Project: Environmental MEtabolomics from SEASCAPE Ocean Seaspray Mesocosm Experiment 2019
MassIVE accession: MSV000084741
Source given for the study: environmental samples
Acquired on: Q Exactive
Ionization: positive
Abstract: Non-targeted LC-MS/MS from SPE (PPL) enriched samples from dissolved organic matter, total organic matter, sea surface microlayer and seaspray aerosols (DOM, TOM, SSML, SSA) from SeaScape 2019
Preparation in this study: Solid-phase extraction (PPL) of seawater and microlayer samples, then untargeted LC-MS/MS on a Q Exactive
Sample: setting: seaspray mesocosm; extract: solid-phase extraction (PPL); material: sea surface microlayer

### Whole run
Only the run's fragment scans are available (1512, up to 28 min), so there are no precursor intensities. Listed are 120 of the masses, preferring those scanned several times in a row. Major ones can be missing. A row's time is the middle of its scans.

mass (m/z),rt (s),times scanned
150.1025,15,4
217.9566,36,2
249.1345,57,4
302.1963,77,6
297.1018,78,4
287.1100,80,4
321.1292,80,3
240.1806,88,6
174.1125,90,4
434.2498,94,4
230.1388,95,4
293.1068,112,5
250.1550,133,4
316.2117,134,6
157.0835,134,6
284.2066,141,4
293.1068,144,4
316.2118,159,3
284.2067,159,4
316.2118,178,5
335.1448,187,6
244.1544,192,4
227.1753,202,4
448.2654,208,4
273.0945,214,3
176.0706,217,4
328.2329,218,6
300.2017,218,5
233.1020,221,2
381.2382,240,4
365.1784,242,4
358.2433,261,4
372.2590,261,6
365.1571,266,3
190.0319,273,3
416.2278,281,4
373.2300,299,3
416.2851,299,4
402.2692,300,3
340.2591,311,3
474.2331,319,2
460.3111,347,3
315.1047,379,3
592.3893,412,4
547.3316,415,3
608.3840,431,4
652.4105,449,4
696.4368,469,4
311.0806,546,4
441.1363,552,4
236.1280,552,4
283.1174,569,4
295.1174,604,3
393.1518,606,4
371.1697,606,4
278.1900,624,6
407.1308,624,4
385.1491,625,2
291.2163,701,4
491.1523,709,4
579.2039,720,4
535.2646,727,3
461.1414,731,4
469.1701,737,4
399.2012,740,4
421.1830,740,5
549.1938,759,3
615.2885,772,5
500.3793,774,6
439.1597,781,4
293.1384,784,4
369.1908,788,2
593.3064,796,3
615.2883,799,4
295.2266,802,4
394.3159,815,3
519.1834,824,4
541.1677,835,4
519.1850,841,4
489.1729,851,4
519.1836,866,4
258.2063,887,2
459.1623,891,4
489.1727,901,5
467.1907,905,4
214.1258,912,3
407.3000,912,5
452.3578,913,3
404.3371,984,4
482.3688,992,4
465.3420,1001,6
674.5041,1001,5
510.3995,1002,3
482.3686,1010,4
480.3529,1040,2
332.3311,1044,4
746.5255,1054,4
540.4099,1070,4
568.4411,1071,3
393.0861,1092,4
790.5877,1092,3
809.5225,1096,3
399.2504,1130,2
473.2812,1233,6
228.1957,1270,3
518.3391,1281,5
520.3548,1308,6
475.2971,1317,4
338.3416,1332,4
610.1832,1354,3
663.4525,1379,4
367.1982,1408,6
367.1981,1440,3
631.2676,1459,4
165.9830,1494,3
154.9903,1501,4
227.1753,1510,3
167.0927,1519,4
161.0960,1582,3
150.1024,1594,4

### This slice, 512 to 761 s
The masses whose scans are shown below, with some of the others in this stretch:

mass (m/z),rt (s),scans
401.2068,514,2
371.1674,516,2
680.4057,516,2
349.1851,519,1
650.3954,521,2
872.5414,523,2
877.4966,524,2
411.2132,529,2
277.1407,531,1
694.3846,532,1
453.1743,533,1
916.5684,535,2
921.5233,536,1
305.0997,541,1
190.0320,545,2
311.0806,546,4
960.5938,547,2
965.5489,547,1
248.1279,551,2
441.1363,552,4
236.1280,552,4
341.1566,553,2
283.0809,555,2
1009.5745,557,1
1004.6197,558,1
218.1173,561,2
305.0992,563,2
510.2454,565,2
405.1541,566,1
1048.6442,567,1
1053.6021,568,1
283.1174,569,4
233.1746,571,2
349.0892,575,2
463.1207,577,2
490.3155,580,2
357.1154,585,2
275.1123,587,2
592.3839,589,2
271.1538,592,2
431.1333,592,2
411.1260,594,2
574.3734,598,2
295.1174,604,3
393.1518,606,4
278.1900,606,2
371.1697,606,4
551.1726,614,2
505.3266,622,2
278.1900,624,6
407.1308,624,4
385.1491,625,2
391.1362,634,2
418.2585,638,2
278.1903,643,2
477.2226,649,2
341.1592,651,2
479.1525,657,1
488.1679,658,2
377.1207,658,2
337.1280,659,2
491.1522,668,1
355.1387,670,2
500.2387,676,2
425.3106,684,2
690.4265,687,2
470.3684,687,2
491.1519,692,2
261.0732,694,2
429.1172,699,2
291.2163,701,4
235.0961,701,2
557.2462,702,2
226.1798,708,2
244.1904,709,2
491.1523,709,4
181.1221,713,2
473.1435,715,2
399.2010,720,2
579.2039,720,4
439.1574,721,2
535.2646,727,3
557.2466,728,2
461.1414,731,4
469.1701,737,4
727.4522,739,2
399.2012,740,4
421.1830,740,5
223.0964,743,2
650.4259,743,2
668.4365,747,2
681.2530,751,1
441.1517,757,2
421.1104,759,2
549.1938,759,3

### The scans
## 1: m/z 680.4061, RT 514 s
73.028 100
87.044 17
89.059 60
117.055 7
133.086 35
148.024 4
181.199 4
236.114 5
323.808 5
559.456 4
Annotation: C29H62NO16+; most likely C29H58O16 as [M+NH4]+. No structure assigned. Class: Carboxylic acids and derivatives.
Peaks: 73.028 = C3H5O2+ | 87.044 = C4H7O2+ | 89.059 = C4H9O2+ | 117.055 = C5H9O3+ | 133.086 = C6H13O3+
Possible structures for C29H58O16 [M+NH4]+ (probability): O=COCCOCCOCCOCCOCCOCCOCCOCCOCCOCCOCCOCCOCCOCCO (in silico) (18%) | O=C(O)CCOCCOCCOCCOCCOCCOCCOCCOCCOCCOCCOCCOCCOCCO (7%) | COC(=O)COCCOCCOCCOCCOCCOCCOCCOCCOCCOCCOCCOCCOCCO (4%) | none of these (71%)

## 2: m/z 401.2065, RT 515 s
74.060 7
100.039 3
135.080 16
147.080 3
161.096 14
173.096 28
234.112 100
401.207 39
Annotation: C22H29N2O5+; most likely C22H28N2O5 as [M+H]+. No structure assigned.
Peaks: 74.060 = C3H8NO+ | 135.080 = C9H11O+ | 161.096 = C11H13O+ | 173.096 = C12H13O+ | 234.112 = C13H16NO3+ | 401.207 = C22H29N2O5+ (precursor)
Possible structures for C22H28N2O5 [M+H]+ (probability): CC(Cc1ccc(OCC2CNC(=O)O2)cc1)NCC(O)COc1ccccc1 (in silico) (20%) | none of these (80%)

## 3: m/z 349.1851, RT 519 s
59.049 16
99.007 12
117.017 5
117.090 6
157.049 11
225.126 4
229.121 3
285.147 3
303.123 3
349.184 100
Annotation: C16H29O8+; most likely C16H28O8 as [M+H]+. No structure assigned.
Peaks: 59.049 = C3H7O+ | 99.007 = C4H3O3+ | 117.017 = C4H5O4+ | 117.090 = C6H13O2+ | 157.049 = C7H9O4+ | 229.121 = C15H17O2+ | 349.184 = C16H29O8+ (precursor)

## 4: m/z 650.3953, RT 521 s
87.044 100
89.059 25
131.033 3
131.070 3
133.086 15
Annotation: Likely CC(=O)OCCOCCOCCOCCOCCOCCOCCOCCOCCOCCOCCOCCOCCO (C28H56O15, [M+NH4]+). Class: Carboxylic acids and derivatives.
Peaks: 87.044 = C4H7O2+ | 89.059 = C4H9O2+ | 133.086 = C6H13O3+
Possible structures for C28H56O15 [M+NH4]+ (probability): CC(=O)OCCOCCOCCOCCOCCOCCOCCOCCOCCOCCOCCOCCOCCO (74%) | none of these (26%)

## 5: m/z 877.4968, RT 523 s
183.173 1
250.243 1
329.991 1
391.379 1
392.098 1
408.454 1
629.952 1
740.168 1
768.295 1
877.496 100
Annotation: Best ion formula, uncertain: C38H78NaO20+. Another ion of the same compound would help confirm this.

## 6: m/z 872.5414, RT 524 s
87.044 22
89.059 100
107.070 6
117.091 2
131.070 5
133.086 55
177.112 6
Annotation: Likely OCCOCCOCCOCCOCCOCCOCCOCCOCCOCCOCCOCCOCCOCCOCCOCCOCCOCCOCCO (C38H78O20, [M+NH4]+). Class: Organooxygen compounds.
Peaks: 87.044 = C4H7O2+ | 89.059 = C4H9O2+ from *CCOCCO | 107.070 = C4H11O3+ from *OCCOCCO | 131.070 = C6H11O3+ | 133.086 = C6H13O3+ from *CCOCCOCCO | 177.112 = C8H17O4+ from *CCOCCOCCOCCO
Possible structures for C38H78O20 [M+NH4]+ (probability): OCCOCCOCCOCCOCCOCCOCCOCCOCCOCCOCCOCCOCCOCCOCCOCCOCCOCCOCCO (73%) | none of these (27%)

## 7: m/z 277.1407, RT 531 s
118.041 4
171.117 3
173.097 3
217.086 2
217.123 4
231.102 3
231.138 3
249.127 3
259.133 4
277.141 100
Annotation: Best ion formula, uncertain: C14H22NaO4+. Another ion of the same compound would help confirm this.

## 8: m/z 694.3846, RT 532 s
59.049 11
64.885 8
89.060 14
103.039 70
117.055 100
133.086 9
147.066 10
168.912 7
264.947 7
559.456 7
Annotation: [M+NH4]+ of C29H56O17; best candidate, uncertain: COC(=O)COCCOCCOCCOCCOCCOCCOCCOCCOCCOCCOCCOCCOCC(=O)O. Class: Carboxylic acids and derivatives.
Peaks: 59.049 = C3H7O+ | 89.060 = C4H9O2+ | 103.039 = C4H7O3+ | 117.055 = C5H9O3+ | 133.086 = C6H13O3+ | 147.066 = C6H11O4+
Possible structures for C29H56O17 [M+NH4]+ (probability): COC(=O)COCCOCCOCCOCCOCCOCCOCCOCCOCCOCCOCCOCCOCC(=O)O (56%) | none of these (44%)

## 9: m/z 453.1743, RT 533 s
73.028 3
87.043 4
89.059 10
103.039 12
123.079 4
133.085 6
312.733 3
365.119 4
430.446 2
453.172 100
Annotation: By mass alone: 103.039 C4H7O3+, 89.059 C4H9O2+, 87.043 C4H7O2+. Formula: undetermined. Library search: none.

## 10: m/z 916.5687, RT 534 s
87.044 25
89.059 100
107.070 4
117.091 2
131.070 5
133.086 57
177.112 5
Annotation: Likely OCCOCCOCCOCCOCCOCCOCCOCCOCCOCCOCCOCCOCCOCCOCCOCCOCCOCCOCCOCCO (C40H82O21, [M+NH4]+).
Peaks: 87.044 = C4H7O2+ | 89.059 = C4H9O2+ from *CCOCCO | 131.070 = C6H11O3+ | 133.086 = C6H13O3+ from *CCOCCOCCO | 177.112 = C8H17O4+ from *CCOCCOCCOCCO
Possible structures for C40H82O21 [M+NH4]+ (probability): OCCOCCOCCOCCOCCOCCOCCOCCOCCOCCOCCOCCOCCOCCOCCOCCOCCOCCOCCOCCO (76%) | none of these (24%)

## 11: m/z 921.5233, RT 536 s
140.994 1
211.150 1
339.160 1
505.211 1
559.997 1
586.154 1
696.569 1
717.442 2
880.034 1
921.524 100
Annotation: Comes out with scan 10, and together they fit one molecule, C40H82O21, as [M+NH4]+ there and [M+Na]+ here. The ion is then C40H82NaO21+.

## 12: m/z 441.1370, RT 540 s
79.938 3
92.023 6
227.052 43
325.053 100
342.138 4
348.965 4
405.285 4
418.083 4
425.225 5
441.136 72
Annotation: Best ion formula, uncertain: C18H26NaO11+. A better scan would help confirm this.
Peaks: 227.052 = C8H12NaO6+ | 325.053 = C12H14NaO9+ | 441.136 = C18H26NaO11+ (precursor)

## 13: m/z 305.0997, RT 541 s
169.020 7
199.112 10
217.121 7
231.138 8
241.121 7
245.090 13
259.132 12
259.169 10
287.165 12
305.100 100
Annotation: Best ion formula, uncertain: C14H18NaO6+. A better scan would help confirm this.

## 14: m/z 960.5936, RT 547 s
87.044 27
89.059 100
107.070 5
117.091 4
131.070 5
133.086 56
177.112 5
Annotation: Likely OCCOCCOCCOCCOCCOCCOCCOCCOCCOCCOCCOCCOCCOCCOCCOCCOCCOCCOCCOCCOCCO (C42H86O22, [M+NH4]+). Class: Organooxygen compounds.
Peaks: 87.044 = C4H7O2+ | 89.059 = C4H9O2+ from *CCOCCO | 107.070 = C4H11O3+ from *OCCOCCO | 131.070 = C6H11O3+ | 133.086 = C6H13O3+ from *CCOCCOCCO | 177.112 = C8H17O4+ from *CCOCCOCCOCCO
Possible structures for C42H86O22 [M+NH4]+ (probability): OCCOCCOCCOCCOCCOCCOCCOCCOCCOCCOCCOCCOCCOCCOCCOCCOCCOCCOCCOCCOCCO (77%) | none of these (23%)

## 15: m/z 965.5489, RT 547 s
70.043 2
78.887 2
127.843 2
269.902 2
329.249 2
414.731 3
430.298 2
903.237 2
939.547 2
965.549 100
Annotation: Appears at about the same time as scan 14, and the two masses fit one molecule, C42H86O22, as [M+NH4]+ there and [M+Na]+ here. That would make the ion C42H86NaO22+.

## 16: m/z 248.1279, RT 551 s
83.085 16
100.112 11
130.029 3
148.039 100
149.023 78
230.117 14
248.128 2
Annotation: Likely 2-(cyclohexylcarbamoyl)benzoic acid, O=C(O)c1ccccc1C(=O)NC1CCCCC1 (C14H17NO3, [M+H]+).
Peaks: 83.085 = C6H11+ from *C1CCCCC1 | 100.112 = C6H14N+ from *NC1CCCCC1 | 148.039 = C8H6NO2+ | 149.023 = C8H5O3+ from *C(=O)c1ccccc1C(=O)O | 230.117 = C14H16NO2+ loss of H2O | 248.128 = C14H18NO3+ (precursor)
Possible structures for C14H17NO3 [M+H]+ (probability): 2-(cyclohexylcarbamoyl)benzoic acid, O=C(O)c1ccccc1C(=O)NC1CCCCC1 (76%) | none of these (24%)

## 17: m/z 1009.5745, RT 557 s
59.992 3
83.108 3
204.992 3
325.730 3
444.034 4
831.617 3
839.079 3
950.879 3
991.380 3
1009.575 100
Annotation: Best ion formula, uncertain: C44H90NaO23+. Another ion of the same compound would help confirm this.

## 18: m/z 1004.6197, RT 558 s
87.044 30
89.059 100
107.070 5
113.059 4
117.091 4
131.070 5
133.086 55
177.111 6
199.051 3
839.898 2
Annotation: Likely OCCOCCOCCOCCOCCOCCOCCOCCOCCOCCOCCOCCOCCOCCOCCOCCOCCOCCOCCOCCOCCOCCO (C44H90O23, [M+NH4]+). Class: Organooxygen compounds.
Peaks: 87.044 = C4H7O2+ | 89.059 = C4H9O2+ from *CCOCCO | 107.070 = C4H11O3+ from *OCCOCCO | 117.091 = C6H13O2+ | 131.070 = C6H11O3+ | 133.086 = C6H13O3+ from *CCOCCOCCO | 177.111 = C8H17O4+ from *CCOCCOCCOCCO
Possible structures for C44H90O23 [M+NH4]+ (probability): OCCOCCOCCOCCOCCOCCOCCOCCOCCOCCOCCOCCOCCOCCOCCOCCOCCOCCOCCOCCOCCOCCO (74%) | none of these (26%)

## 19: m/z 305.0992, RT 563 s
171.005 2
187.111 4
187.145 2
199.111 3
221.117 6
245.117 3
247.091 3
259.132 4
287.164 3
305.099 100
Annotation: Best ion formula, uncertain: C14H18NaO6+. A better scan would help confirm this.

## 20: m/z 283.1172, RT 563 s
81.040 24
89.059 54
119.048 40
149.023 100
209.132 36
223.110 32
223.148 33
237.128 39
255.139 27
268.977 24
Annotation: Composition C14H19O6+; not identified further. A better scan would help confirm this.

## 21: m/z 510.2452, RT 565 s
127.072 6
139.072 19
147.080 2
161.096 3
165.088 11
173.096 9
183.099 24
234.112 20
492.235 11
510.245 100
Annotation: Best ion formula, uncertain: C25H32N7O5+.
Peaks: 147.080 = C10H11O+ | 161.096 = C11H13O+ | 165.088 = C6H9N6+ | 173.096 = C12H13O+ | 183.099 = C6H11N6O+ | 234.112 = C13H16NO3+ | 492.235 = C25H30N7O4+ loss of H2O | 510.245 = C25H32N7O5+ (precursor)
Possible structures for C25H31N7O5 [M+H]+ (probability): CC(C)(c1ccc(OCC(O)CNc2nc(N)nc(N)n2)cc1)c1ccc(OCC2CNC(=O)O2)cc1 (in silico) (19%) | none of these (81%)

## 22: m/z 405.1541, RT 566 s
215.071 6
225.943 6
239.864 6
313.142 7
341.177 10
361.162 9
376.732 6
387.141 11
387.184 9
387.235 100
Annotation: Best ion formula, uncertain: C21H25O8+. Another ion of the same compound would help confirm this.

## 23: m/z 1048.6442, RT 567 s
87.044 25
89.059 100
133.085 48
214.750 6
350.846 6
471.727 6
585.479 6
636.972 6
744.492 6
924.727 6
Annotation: [M+NH4]+ of C46H94O24; best candidate, uncertain: OCCOCCOCCOCCOCCOCCOCCOCCOCCOCCOCCOCCOCCOCCOCCOCCOCCOCCOCCOCCOCCOCCOCCO.
Peaks: 87.044 = C4H7O2+ | 89.059 = C4H9O2+ | 133.085 = C6H13O3+
Possible structures for C46H94O24 [M+NH4]+ (probability): OCCOCCOCCOCCOCCOCCOCCOCCOCCOCCOCCOCCOCCOCCOCCOCCOCCOCCOCCOCCOCCOCCOCCO (64%) | none of these (36%)

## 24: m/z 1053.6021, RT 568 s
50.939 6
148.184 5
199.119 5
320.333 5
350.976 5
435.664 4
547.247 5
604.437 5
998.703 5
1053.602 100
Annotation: Comes out with scan 23, and together they fit one molecule, C46H94O24, as [M+NH4]+ there and [M+Na]+ here. That would make the ion C46H94NaO24+.

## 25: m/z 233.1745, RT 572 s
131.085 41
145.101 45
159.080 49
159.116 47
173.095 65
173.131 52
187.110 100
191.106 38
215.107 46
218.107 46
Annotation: Formula: undetermined. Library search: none.

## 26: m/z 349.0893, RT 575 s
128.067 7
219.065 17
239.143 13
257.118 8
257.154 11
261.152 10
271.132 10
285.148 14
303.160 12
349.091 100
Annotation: Best ion formula, uncertain: C15H18NaO8+.

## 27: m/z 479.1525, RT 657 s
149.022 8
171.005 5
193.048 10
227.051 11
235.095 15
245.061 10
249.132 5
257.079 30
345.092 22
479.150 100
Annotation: Composition C21H28NaO11+; not identified further. A better scan would help confirm this.

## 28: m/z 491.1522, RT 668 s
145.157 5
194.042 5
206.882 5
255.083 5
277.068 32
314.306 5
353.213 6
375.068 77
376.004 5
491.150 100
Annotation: Best ion formula, uncertain: C22H28NaO11+.
Peaks: 255.083 = C10H16NaO6+ | 277.068 = C12H14NaO6+ | 375.068 = C16H16NaO9+ | 491.150 = C22H28NaO11+ (precursor)

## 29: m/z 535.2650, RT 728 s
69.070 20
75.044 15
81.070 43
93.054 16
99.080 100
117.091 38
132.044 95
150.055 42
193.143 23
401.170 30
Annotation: C27H39N2O9+; most likely C27H38N2O9 as [M+H]+. No structure assigned.
Peaks: 69.070 = C5H9+ | 75.044 = C3H7O2+ | 81.070 = C6H9+ | 93.054 = C3H9O3+ | 99.080 = C6H11O+ | 117.091 = C6H13O2+ | 132.044 = C8H6NO+ | 150.055 = C8H8NO2+ | 193.143 = C9H21O4+ | 401.170 = C21H25N2O6+

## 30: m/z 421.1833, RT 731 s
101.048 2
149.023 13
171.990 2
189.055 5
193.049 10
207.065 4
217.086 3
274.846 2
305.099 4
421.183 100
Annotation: Best ion formula, uncertain: C20H30NaO8+. A better scan would help confirm this.
Peaks: 149.023 = C8H5O3+ | 189.055 = C11H9O3+ | 193.049 = C10H9O4+ | 207.065 = C11H11O4+ | 217.086 = C13H13O3+ | 305.099 = C14H18NaO6+ | 421.183 = C20H30NaO8+ (precursor)
Possible structures for C20H30O8 [M+Na]+ (probability): bis[2-(2-ethoxyethoxy)ethyl] benzene-1,2-dicarboxylate, CCOCCOCCOC(=O)c1ccccc1C(=O)OCCOCCOCC (8%) | bis[2,2-bis(hydroxymethyl)butyl] benzene-1,2-dicarboxylate, CCC(CO)(CO)COC(=O)c1ccccc1C(=O)OCC(CC)(CO)CO (4%) | bis[1-(1-ethoxyethoxy)ethyl] benzene-1,3-dicarboxylate, CCOC(C)OC(C)OC(=O)c1cccc(C(=O)OC(C)OC(C)OCC)c1 (3%) | none of these (85%)

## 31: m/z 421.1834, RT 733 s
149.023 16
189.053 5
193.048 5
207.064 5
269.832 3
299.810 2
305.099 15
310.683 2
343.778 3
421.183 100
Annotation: Best ion formula, uncertain: C20H30NaO8+.

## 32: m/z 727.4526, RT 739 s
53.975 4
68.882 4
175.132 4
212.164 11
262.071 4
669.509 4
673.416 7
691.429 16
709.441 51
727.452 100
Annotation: Best ion formula, uncertain: C41H63N2O9+.
Peaks: 175.132 = C9H19O3+ | 212.164 = C12H22NO2+ | 262.071 = C13H12NO5+ | 673.416 = C38H59NO9+• | 691.429 = C41H59N2O7+ loss of 2 H2O | 709.441 = C41H61N2O8+ loss of H2O | 727.452 = C41H63N2O9+ (precursor)

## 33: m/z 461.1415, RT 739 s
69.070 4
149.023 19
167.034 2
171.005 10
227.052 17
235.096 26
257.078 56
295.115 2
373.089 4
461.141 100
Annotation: C21H26NaO10+; most likely C21H26O10 as [M+Na]+. No structure assigned.
Peaks: 69.070 = C5H9+ | 149.023 = C8H5O3+ | 227.052 = C8H12NaO6+ | 235.096 = C13H15O4+ | 257.078 = C13H14NaO4+ | 295.115 = C13H20NaO6+ | 373.089 = C17H18NaO8+ loss of C4H8O2 | 461.141 = C21H26NaO10+ (precursor)

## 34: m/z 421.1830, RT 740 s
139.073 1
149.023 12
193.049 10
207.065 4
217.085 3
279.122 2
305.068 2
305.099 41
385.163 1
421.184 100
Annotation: C20H30NaO8+; most likely C20H30O8 as [M+Na]+. No structure assigned. Class: Benzene and substituted derivatives.
Peaks: 149.023 = C8H5O3+ | 193.049 = C10H9O4+ | 207.065 = C11H11O4+ | 217.085 = C13H13O3+ | 305.099 = C14H18NaO6+ | 421.184 = C20H30NaO8+ (precursor)
Possible structures for C20H30O8 [M+Na]+ (probability): bis[2-(2-ethoxyethoxy)ethyl] benzene-1,2-dicarboxylate, CCOCCOCCOC(=O)c1ccccc1C(=O)OCCOCCOCC (16%) | bis[2-(2-ethoxyethoxy)ethyl] benzene-1,3-dicarboxylate, CCOCCOCCOC(=O)c1cccc(C(=O)OCCOCCOCC)c1 (9%) | bis[2-(2-ethoxyethoxy)ethyl] benzene-1,4-dicarboxylate, CCOCCOCCOC(=O)c1ccc(C(=O)OCCOCCOCC)cc1 (8%) | bis[1-(1-ethoxyethoxy)ethyl] benzene-1,4-dicarboxylate, CCOC(C)OC(C)OC(=O)c1ccc(C(=O)OC(C)OC(C)OCC)cc1 (5%) | bis[2,2-bis(hydroxymethyl)butyl] benzene-1,4-dicarboxylate, CCC(CO)(CO)COC(=O)c1ccc(C(=O)OCC(CC)(CO)CO)cc1 (4%) | none of these (58%)

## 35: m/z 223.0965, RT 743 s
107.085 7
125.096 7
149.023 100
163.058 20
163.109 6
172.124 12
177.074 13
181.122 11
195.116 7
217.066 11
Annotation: [M+H]+ of C12H14O4; a weak lead is Monobutyl phthalate, CCCCOC(=O)c1ccccc1C(=O)O or something close to it. Class: Benzene and substituted derivatives.
Peaks: 107.085 = C8H11+ | 125.096 = C8H13O+ loss of C4H2O3 | 149.023 = C8H5O3+ loss of C4H10O
Possible structures for C12H14O4 [M+H]+ (probability): Monobutyl phthalate, CCCCOC(=O)c1ccccc1C(=O)O (28%) | Diethyl phthalate, CCOC(=O)c1ccccc1C(=O)OCC (18%) | none of these (54%)

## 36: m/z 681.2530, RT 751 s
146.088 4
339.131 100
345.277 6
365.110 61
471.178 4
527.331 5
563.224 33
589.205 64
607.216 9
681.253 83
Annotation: Best ion formula, uncertain: C35H38N4NaO9+.
Peaks: 339.131 = C17H20N2NaO4+ | 365.110 = C18H18N2NaO5+ | 589.205 = C32H30N4NaO6+ loss of C3H8O3 | 681.253 = C35H38N4NaO9+ (precursor)

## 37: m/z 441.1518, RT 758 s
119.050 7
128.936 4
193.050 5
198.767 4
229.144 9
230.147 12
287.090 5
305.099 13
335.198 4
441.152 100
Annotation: Best ion formula, uncertain: C22H26NaO8+.

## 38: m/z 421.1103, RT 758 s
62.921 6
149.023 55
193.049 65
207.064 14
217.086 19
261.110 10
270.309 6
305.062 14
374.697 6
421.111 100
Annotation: C18H22NaO10+; most likely C18H22O10 as [M+Na]+. No structure assigned. Another ion of the same compound would help confirm this.
Peaks: 149.023 = C8H5O3+ | 193.049 = C10H9O4+ | 207.064 = C11H11O4+ | 217.086 = C13H13O3+ | 421.111 = C18H22NaO10+ (precursor)

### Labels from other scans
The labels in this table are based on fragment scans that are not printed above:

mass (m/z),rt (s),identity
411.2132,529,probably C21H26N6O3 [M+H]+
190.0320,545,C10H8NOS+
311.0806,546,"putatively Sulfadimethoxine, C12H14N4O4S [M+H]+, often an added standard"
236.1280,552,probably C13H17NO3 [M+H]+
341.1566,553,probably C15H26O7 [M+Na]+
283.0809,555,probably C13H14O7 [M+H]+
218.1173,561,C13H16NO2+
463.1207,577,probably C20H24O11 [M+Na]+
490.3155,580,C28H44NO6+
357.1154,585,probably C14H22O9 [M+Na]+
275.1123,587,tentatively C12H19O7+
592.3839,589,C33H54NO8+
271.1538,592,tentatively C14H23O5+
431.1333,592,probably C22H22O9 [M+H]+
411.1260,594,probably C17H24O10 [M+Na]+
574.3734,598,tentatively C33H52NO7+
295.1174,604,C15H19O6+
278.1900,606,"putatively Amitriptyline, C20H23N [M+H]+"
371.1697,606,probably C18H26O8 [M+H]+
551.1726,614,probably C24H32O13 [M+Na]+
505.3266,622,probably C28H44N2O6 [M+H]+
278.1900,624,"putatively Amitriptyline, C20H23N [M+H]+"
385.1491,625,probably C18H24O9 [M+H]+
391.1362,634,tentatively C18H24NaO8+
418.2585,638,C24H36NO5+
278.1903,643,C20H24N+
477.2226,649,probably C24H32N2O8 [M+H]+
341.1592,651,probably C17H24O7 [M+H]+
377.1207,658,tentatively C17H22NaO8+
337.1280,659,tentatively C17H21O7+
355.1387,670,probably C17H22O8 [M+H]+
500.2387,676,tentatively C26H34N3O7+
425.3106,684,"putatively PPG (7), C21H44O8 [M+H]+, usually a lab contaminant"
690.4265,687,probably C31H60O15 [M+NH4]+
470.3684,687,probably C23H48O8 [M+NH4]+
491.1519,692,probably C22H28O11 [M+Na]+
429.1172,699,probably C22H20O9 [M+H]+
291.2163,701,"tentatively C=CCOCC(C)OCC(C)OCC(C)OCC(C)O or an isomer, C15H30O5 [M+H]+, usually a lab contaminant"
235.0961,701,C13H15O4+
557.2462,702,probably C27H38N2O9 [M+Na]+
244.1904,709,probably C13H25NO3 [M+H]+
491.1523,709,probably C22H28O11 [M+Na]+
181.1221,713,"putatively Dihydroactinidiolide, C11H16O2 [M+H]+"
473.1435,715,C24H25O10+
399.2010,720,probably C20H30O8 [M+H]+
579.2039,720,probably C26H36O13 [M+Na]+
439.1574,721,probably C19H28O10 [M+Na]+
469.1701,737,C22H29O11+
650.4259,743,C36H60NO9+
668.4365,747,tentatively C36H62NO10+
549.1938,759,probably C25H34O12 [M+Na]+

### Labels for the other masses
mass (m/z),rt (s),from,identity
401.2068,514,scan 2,probably C22H28N2O5 [M+H]+
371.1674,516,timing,probably [M+Na]+ of the molecule that gives 349.1851 (C16H28O8)
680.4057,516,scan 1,"probably C29H58O16 [M+NH4]+, in a PEG-type series, so probably a contaminant"
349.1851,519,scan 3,probably C16H28O8 [M+H]+
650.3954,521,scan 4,"likely CC(=O)OCCOCCOCCOCCOCCOCCOCCOCCOCCOCCOCCOCCOCCO, C28H56O15 [M+NH4]+, usually a lab contaminant"
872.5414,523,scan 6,"likely OCCOCCOCCOCCOCCOCCOCCOCCOCCOCCOCCOCCOCCOCCOCCOCCOCCOCCOCCO, C38H78O20 [M+NH4]+, usually a lab contaminant"
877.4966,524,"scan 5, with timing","probably [M+Na]+ of the molecule that gives 872.5414 (C38H78O20), usually a lab contaminant"
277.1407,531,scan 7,tentatively C14H22NaO4+
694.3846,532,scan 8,"tentatively COC(=O)COCCOCCOCCOCCOCCOCCOCCOCCOCCOCCOCCOCCOCC(=O)O, C29H56O17 [M+NH4]+, usually a lab contaminant"
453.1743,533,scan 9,unlabelled
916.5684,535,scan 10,"likely OCCOCCOCCOCCOCCOCCOCCOCCOCCOCCOCCOCCOCCOCCOCCOCCOCCOCCOCCOCCO, C40H82O21 [M+NH4]+, usually a lab contaminant"
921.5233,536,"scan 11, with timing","probably [M+Na]+ of the molecule that gives 916.5684 (C40H82O21), usually a lab contaminant"
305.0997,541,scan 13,tentatively C14H18NaO6+
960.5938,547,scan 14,"likely OCCOCCOCCOCCOCCOCCOCCOCCOCCOCCOCCOCCOCCOCCOCCOCCOCCOCCOCCOCCOCCO, C42H86O22 [M+NH4]+, usually a lab contaminant"
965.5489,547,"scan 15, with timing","probably [M+Na]+ of the molecule that gives 960.5938 (C42H86O22), usually a lab contaminant"
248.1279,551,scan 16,"likely 2-(cyclohexylcarbamoyl)benzoic acid, C14H17NO3 [M+H]+"
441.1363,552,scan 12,tentatively C18H26NaO11+
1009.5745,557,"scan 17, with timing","probably [M+Na]+ of the molecule that gives 1004.6197 (C44H90O23), usually a lab contaminant"
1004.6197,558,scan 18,"likely OCCOCCOCCOCCOCCOCCOCCOCCOCCOCCOCCOCCOCCOCCOCCOCCOCCOCCOCCOCCOCCOCCO, C44H90O23 [M+NH4]+, usually a lab contaminant"
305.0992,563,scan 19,tentatively C14H18NaO6+
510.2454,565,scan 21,tentatively C25H32N7O5+
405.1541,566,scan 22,tentatively C21H25O8+
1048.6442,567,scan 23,"tentatively OCCOCCOCCOCCOCCOCCOCCOCCOCCOCCOCCOCCOCCOCCOCCOCCOCCOCCOCCOCCOCCOCCOCCO, C46H94O24 [M+NH4]+, usually a lab contaminant"
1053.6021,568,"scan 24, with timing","probably [M+Na]+ of the molecule that gives 1048.6442 (C46H94O24), usually a lab contaminant"
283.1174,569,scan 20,probably C14H19O6+
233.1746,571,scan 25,unlabelled
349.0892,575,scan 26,tentatively C15H18NaO8+
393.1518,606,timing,probably [M+Na]+ of the molecule that gives 371.1697 (C18H26O8)
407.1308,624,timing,probably [M+Na]+ of the molecule that gives 385.1491 (C18H24O9)
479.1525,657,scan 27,probably C21H28NaO11+
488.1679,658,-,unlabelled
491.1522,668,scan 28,tentatively C22H28NaO11+
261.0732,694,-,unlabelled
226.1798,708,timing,probably [M+H-H2O]+ of the molecule that gives 244.1904 (C13H25NO3)
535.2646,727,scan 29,probably C27H38N2O9 [M+H]+
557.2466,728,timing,probably [M+Na]+ of the molecule that gives 535.2646 (C27H38N2O9)
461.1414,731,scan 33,probably C21H26O10 [M+Na]+
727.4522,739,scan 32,tentatively C41H63N2O9+
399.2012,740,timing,probably [M+H]+ of the molecule that gives 421.1830 (C20H30O8)
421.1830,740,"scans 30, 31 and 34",probably C20H30O8 [M+Na]+
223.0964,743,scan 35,"tentatively Monobutyl phthalate or an isomer, C12H14O4 [M+H]+, usually a lab contaminant"
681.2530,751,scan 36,tentatively C35H38N4NaO9+
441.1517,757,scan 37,tentatively C22H26NaO8+
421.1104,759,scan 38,probably C18H22O10 [M+Na]+

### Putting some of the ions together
- At 519 s, 2 masses probably come from one molecule, C16H28O8: 349.1851 [M+H]+ and 371.1674 [M+Na]+.
- At 523 s, 2 masses probably come from one molecule, likely OCCOCCOCCOCCOCCOCCOCCOCCOCCOCCOCCOCCOCCOCCOCCOCCOCCOCCOCCO (C38H78O20), usually a lab contaminant: 872.5414 [M+NH4]+ and 877.4966 [M+Na]+.
- At 535 s, 2 masses probably come from one molecule, likely OCCOCCOCCOCCOCCOCCOCCOCCOCCOCCOCCOCCOCCOCCOCCOCCOCCOCCOCCOCCO (C40H82O21), usually a lab contaminant: 916.5684 [M+NH4]+ and 921.5233 [M+Na]+.
- At 547 s, 2 masses probably come from one molecule, likely OCCOCCOCCOCCOCCOCCOCCOCCOCCOCCOCCOCCOCCOCCOCCOCCOCCOCCOCCOCCOCCO (C42H86O22), usually a lab contaminant: 960.5938 [M+NH4]+ and 965.5489 [M+Na]+.
- At 558 s, 2 masses probably come from one molecule, likely OCCOCCOCCOCCOCCOCCOCCOCCOCCOCCOCCOCCOCCOCCOCCOCCOCCOCCOCCOCCOCCOCCO (C44H90O23), usually a lab contaminant: 1004.6197 [M+NH4]+ and 1009.5745 [M+Na]+.
- At 567 s, 2 masses probably come from one molecule, tentatively OCCOCCOCCOCCOCCOCCOCCOCCOCCOCCOCCOCCOCCOCCOCCOCCOCCOCCOCCOCCOCCOCCOCCO (C46H94O24), usually a lab contaminant: 1048.6442 [M+NH4]+ and 1053.6021 [M+Na]+.
- At 606 s, 2 masses probably come from one molecule, C18H26O8: 371.1697 [M+H]+ and 393.1518 [M+Na]+.
- At 625 s, 2 masses probably come from one molecule, C18H24O9: 385.1491 [M+H]+ and 407.1308 [M+Na]+.
- At 709 s, 2 masses probably come from one molecule, C13H25NO3: 244.1904 [M+H]+ and 226.1798 [M+H-H2O]+.
- At 727 s, 2 masses probably come from one molecule, C27H38N2O9: 535.2646 [M+H]+ and 557.2466 [M+Na]+.
- At 740 s, 2 masses probably come from one molecule, C20H30O8: 421.1830 [M+Na]+ and 399.2012 [M+H]+.